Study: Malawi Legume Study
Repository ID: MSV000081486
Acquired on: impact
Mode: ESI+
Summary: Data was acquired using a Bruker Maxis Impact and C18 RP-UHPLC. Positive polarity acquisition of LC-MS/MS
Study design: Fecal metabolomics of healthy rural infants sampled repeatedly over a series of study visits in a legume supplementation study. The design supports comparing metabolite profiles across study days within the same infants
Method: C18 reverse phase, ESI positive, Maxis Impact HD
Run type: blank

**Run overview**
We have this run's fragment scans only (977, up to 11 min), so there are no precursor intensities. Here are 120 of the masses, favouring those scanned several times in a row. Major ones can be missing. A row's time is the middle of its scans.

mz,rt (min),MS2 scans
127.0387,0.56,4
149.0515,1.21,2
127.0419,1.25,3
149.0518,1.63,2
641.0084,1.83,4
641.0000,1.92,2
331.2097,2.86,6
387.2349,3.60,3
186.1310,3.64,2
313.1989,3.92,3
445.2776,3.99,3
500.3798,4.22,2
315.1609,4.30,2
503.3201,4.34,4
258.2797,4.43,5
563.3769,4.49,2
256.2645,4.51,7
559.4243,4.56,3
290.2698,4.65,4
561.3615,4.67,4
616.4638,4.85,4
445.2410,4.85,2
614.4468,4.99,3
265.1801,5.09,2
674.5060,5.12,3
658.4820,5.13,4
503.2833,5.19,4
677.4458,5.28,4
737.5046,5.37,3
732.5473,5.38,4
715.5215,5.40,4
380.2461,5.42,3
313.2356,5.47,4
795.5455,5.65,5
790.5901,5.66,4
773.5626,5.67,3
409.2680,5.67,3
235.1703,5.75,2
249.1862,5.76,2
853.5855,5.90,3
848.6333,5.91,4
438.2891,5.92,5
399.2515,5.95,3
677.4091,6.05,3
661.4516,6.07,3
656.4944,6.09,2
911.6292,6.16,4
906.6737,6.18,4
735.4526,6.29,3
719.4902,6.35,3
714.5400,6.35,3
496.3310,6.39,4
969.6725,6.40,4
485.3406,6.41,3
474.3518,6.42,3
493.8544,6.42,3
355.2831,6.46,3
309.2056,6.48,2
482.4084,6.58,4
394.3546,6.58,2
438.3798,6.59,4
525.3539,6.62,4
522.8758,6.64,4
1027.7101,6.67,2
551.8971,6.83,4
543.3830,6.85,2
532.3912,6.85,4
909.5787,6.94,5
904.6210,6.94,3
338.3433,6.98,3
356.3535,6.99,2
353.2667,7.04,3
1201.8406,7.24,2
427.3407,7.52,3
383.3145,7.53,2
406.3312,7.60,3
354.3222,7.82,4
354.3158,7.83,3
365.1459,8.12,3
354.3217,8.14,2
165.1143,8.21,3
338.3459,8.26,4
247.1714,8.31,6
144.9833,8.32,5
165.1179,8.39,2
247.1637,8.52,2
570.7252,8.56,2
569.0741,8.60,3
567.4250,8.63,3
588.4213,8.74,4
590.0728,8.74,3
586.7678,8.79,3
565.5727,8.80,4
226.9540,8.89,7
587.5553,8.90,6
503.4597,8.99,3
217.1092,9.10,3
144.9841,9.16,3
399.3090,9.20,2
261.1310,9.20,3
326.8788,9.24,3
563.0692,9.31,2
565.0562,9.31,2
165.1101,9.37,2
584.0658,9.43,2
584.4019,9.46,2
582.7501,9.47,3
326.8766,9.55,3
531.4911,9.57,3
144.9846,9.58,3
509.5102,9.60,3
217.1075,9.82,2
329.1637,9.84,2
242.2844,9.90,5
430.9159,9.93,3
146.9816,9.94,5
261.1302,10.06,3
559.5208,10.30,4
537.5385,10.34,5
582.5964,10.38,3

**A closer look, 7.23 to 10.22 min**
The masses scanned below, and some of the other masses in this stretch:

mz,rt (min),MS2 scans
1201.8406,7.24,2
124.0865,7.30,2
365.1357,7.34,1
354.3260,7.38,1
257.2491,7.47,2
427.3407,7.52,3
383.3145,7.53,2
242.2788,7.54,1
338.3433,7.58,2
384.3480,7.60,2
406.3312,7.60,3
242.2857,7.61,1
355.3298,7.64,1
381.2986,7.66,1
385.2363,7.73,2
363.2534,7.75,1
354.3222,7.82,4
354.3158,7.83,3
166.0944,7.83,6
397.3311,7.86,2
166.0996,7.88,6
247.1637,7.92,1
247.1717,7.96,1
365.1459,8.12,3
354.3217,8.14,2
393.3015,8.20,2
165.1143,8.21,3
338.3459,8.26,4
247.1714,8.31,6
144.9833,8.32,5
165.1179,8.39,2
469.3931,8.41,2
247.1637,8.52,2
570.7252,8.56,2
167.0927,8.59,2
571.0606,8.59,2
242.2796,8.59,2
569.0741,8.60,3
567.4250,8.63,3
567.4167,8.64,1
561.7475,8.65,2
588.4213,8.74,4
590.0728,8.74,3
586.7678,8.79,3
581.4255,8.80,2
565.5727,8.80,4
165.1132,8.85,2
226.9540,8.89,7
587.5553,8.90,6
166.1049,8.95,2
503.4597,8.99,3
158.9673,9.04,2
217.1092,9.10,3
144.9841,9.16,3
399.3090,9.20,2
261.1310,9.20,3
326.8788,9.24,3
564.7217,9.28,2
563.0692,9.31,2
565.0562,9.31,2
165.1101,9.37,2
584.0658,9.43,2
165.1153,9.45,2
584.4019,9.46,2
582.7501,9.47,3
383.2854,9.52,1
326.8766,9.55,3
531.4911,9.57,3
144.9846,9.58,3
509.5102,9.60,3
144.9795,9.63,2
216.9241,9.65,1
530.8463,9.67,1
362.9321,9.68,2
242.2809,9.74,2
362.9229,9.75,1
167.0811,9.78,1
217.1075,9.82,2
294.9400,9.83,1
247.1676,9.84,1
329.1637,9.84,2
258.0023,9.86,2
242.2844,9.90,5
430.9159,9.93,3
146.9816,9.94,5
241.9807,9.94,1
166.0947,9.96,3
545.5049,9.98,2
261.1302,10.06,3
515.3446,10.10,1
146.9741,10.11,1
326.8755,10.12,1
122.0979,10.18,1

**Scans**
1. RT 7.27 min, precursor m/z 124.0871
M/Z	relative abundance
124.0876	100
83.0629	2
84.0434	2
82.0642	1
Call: Tentative composition C6H10N3+.

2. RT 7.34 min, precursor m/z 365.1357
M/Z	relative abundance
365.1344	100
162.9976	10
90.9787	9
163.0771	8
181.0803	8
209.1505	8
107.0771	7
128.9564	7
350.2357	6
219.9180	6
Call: The ion is C20H22NaO5+. Another ion of the same compound would help confirm this.

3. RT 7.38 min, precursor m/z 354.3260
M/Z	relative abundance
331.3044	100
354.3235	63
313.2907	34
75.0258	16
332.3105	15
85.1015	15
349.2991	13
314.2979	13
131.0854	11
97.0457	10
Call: Small ions: 131.0854 C10H11+, 85.1015 C6H13+.

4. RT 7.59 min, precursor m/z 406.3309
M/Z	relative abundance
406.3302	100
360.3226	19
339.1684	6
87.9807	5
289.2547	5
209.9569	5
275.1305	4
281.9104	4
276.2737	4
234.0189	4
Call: The ion is C23H45NNaO3+. Another ion of the same compound would help confirm this.

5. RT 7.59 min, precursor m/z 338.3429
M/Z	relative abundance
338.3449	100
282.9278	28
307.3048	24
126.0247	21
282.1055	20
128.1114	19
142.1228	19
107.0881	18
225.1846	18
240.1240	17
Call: The ion is C22H44NO+. This scan alone may not settle the call.

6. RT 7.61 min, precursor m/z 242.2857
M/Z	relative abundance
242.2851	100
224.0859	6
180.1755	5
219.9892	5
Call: Tentative composition C16H36N+. This scan alone may not settle the call.

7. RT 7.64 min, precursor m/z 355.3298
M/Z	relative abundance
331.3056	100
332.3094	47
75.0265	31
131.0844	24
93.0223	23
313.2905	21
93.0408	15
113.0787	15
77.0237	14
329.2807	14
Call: Small ions: 77.0237 C2H5O3+.

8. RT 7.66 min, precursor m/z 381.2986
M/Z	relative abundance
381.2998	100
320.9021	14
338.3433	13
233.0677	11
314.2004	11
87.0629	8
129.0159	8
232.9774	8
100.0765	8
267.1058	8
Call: Tentative composition C23H41O4+. This scan alone may not settle the call.

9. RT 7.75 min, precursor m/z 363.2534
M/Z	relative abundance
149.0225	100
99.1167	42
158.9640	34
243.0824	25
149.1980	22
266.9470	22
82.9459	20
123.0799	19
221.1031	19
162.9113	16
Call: The ion is C22H35O4+. Some main peaks are unassigned, so the spectrum may be mixed.

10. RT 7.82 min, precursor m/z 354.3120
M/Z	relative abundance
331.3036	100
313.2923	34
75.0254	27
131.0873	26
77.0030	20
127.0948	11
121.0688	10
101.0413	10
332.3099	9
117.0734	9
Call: Unknown.

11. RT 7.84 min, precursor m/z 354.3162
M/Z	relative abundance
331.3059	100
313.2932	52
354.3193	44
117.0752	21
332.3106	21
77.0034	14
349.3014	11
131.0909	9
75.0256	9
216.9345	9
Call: Not annotated.

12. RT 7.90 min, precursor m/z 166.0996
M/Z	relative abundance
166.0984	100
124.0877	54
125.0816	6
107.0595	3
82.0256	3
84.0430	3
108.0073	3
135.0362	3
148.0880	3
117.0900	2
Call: Tentative formulas, best first: C6H17NO2P+, score 0.10.

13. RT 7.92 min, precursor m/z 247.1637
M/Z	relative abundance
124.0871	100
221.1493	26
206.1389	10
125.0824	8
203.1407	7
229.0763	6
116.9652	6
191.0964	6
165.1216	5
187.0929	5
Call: Tentative composition C11H23N2O4+. This scan alone may not settle the call.
Peak assignments: 203.1407 = C9H19N2O3+ | 206.1389 = C9H20NO4+ | 221.1493 = C9H21N2O4+

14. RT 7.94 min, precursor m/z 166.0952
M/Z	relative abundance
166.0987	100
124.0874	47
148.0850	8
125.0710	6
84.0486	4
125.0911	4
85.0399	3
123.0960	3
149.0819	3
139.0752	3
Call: Ion C8H12N3O+, likely [M+H]+ of C8H11N3O; structure open.
Ranked candidates for C8H11N3O [M+H]+: N-(2,4-diaminophenyl)acetamide, CC(=O)Nc1ccc(N)cc1N, p=6% | CC(=O)Nc1cc(C)cc(N)n1 (in silico), p=4% | CC(=O)Nc1ccc(C)c(N)n1 (in silico), p=3% | CC(=O)Nc1nc(N)ccc1C (in silico), p=3% | something else, p=84%
Peak assignments: 85.0399 = C3H5N2O+ | 124.0874 = C6H10N3+ | 125.0710 = C6H9N2O+ | 166.0987 = precursor

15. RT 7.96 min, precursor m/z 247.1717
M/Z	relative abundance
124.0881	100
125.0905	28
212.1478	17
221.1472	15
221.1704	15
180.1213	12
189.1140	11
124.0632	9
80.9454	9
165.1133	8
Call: Tentative composition C16H23O2+. This scan alone may not settle the call.

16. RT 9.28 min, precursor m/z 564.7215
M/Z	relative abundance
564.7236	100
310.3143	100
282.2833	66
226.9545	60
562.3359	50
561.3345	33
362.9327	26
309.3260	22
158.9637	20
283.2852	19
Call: No annotation.

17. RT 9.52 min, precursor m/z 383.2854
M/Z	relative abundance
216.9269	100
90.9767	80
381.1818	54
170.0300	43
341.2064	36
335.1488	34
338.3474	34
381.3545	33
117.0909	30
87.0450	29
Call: Small ions: 87.0450 C4H7O2+.

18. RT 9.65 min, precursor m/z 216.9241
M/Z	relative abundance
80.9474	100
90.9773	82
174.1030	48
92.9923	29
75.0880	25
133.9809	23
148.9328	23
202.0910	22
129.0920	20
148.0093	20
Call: Tentative composition C5H4Cl3O3+. This scan alone may not settle the call.

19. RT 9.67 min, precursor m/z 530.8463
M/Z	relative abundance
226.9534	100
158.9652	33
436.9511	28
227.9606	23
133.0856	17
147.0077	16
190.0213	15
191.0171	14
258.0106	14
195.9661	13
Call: Reads as inorganic or metal-containing ion. This scan alone may not settle the call.

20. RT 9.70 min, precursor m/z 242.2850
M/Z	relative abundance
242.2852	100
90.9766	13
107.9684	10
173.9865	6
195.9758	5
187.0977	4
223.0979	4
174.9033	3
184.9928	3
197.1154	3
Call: Tentative composition C16H36N+.

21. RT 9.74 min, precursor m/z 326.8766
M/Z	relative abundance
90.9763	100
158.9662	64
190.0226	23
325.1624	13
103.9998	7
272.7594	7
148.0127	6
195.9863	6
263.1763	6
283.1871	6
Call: Likely salt cluster ion: C2H4O4Cl2F3Na3K+. This scan alone may not settle the call.

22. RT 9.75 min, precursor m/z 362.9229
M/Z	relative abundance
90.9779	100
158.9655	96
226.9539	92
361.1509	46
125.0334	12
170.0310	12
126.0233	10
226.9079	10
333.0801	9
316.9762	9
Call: Reads as salt cluster ion.

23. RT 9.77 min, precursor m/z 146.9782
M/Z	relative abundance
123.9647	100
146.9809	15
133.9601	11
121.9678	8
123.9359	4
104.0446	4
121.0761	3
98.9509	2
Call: Reads as inorganic or metal-containing ion.

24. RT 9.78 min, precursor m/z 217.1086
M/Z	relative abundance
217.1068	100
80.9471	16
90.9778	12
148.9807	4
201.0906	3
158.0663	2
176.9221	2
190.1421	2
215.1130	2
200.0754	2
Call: Reads as inorganic or metal-containing ion.

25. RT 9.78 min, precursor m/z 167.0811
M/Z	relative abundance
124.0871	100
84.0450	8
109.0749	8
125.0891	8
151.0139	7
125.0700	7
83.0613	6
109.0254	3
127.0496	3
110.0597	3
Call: Small ions: 84.0450 C4H6NO+, 83.0613 C4H7N2+.

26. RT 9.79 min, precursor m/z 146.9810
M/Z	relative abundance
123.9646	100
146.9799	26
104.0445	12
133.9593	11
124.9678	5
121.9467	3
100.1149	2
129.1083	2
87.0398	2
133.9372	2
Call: Reads as inorganic or metal-containing ion.

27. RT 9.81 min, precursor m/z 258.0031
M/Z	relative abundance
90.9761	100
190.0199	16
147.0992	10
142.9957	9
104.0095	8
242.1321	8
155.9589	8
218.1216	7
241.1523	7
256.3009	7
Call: Reads as inorganic or metal-containing ion. This scan alone may not settle the call.

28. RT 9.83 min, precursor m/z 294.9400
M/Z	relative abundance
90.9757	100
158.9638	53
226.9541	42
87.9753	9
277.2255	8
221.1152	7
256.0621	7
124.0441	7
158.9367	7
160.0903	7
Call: Reads as salt cluster ion.

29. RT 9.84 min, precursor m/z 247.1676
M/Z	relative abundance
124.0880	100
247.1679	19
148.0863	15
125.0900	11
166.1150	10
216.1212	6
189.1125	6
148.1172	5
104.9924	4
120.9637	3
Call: Tentative composition C16H23O2+. This scan alone may not settle the call.

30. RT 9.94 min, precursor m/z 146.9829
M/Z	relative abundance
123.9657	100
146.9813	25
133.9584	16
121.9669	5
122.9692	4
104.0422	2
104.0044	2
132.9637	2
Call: Reads as inorganic or metal-containing ion.

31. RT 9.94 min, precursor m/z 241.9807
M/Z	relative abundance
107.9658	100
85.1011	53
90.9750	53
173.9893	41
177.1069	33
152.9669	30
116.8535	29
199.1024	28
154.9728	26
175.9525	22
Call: Unassigned.

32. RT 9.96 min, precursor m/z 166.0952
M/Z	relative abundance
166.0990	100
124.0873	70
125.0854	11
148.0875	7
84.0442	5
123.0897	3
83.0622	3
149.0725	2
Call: Tentative formulas, best first: C6H13N3NaO+, score 0.26. Small ions: 84.0442 C4H6NO+.

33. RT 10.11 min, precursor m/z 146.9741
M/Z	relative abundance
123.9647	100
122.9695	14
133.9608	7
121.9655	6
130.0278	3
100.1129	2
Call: Reads as inorganic or metal-containing ion.

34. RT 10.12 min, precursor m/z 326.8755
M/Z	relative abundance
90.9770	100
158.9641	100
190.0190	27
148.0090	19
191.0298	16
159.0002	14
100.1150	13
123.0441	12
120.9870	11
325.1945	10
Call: Likely salt cluster ion: C2H4O4Cl2F3Na3K+. This scan alone may not settle the call.

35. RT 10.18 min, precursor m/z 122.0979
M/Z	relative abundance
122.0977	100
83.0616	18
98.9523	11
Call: Tentative composition C8H12N+.

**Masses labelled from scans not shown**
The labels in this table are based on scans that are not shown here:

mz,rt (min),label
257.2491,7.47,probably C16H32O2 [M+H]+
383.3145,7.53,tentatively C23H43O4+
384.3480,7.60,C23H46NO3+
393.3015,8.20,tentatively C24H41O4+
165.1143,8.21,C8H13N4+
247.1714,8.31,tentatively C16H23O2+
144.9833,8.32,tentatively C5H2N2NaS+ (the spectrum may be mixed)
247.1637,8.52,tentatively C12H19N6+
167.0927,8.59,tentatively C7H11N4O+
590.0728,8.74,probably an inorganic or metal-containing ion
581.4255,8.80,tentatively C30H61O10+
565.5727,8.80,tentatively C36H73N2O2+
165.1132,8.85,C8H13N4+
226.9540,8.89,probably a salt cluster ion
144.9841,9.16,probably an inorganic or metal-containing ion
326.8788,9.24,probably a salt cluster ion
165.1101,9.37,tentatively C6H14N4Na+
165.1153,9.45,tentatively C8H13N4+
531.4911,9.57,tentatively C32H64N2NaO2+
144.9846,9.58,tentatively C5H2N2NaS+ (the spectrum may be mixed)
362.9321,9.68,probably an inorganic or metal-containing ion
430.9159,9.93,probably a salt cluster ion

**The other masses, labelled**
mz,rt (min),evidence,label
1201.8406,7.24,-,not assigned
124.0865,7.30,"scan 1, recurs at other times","tentatively C6H10N3+ (perhaps background, or a peak's tail)"
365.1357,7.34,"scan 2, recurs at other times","probably C20H22NaO5+ (perhaps background, or a peak's tail)"
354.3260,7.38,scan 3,not assigned
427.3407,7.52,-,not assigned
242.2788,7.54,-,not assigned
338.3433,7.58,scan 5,probably C22H44NO+
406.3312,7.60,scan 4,probably C23H45NNaO3+
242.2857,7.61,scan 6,tentatively C16H36N+
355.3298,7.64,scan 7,not assigned
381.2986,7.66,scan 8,tentatively C23H41O4+
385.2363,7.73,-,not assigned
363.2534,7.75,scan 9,probably C22H35O4+ (the spectrum may be mixed)
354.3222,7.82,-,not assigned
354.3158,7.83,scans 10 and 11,not assigned
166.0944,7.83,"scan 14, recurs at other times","probably C8H11N3O [M+H]+ (perhaps background, or a peak's tail)"
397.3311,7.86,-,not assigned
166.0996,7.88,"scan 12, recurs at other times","not assigned (perhaps background, or a peak's tail)"
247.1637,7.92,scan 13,tentatively C11H23N2O4+
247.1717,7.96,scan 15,tentatively C16H23O2+
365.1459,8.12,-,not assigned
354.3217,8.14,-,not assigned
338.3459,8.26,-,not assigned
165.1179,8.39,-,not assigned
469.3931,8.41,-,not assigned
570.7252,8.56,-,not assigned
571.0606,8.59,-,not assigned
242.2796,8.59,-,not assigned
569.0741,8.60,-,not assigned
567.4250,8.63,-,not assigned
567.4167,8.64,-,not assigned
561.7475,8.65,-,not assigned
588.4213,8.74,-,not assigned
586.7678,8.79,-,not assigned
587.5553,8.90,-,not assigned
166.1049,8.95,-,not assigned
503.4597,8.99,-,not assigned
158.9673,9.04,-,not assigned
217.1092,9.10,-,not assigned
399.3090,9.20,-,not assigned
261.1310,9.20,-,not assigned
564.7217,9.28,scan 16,not assigned
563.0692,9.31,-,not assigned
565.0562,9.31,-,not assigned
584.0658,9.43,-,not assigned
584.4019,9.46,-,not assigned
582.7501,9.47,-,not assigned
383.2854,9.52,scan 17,not assigned
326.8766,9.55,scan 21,probably a salt cluster ion
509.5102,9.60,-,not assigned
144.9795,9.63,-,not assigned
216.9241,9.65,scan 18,tentatively C5H4Cl3O3+
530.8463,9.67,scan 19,probably an inorganic or metal-containing ion
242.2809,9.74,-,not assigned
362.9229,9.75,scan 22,probably a salt cluster ion
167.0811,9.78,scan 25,not assigned
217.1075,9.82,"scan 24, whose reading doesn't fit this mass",not assigned
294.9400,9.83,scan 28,probably a salt cluster ion
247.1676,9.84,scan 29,tentatively C16H23O2+
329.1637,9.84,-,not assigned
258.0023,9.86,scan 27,probably an inorganic or metal-containing ion
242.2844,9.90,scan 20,tentatively C16H36N+
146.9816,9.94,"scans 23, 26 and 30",probably an inorganic or metal-containing ion
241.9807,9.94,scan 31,not assigned
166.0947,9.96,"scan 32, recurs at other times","not assigned (perhaps background, or a peak's tail)"
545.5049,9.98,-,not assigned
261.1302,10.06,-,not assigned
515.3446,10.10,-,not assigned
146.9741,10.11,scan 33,probably an inorganic or metal-containing ion
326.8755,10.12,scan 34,probably a salt cluster ion
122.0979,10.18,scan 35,tentatively C8H12N+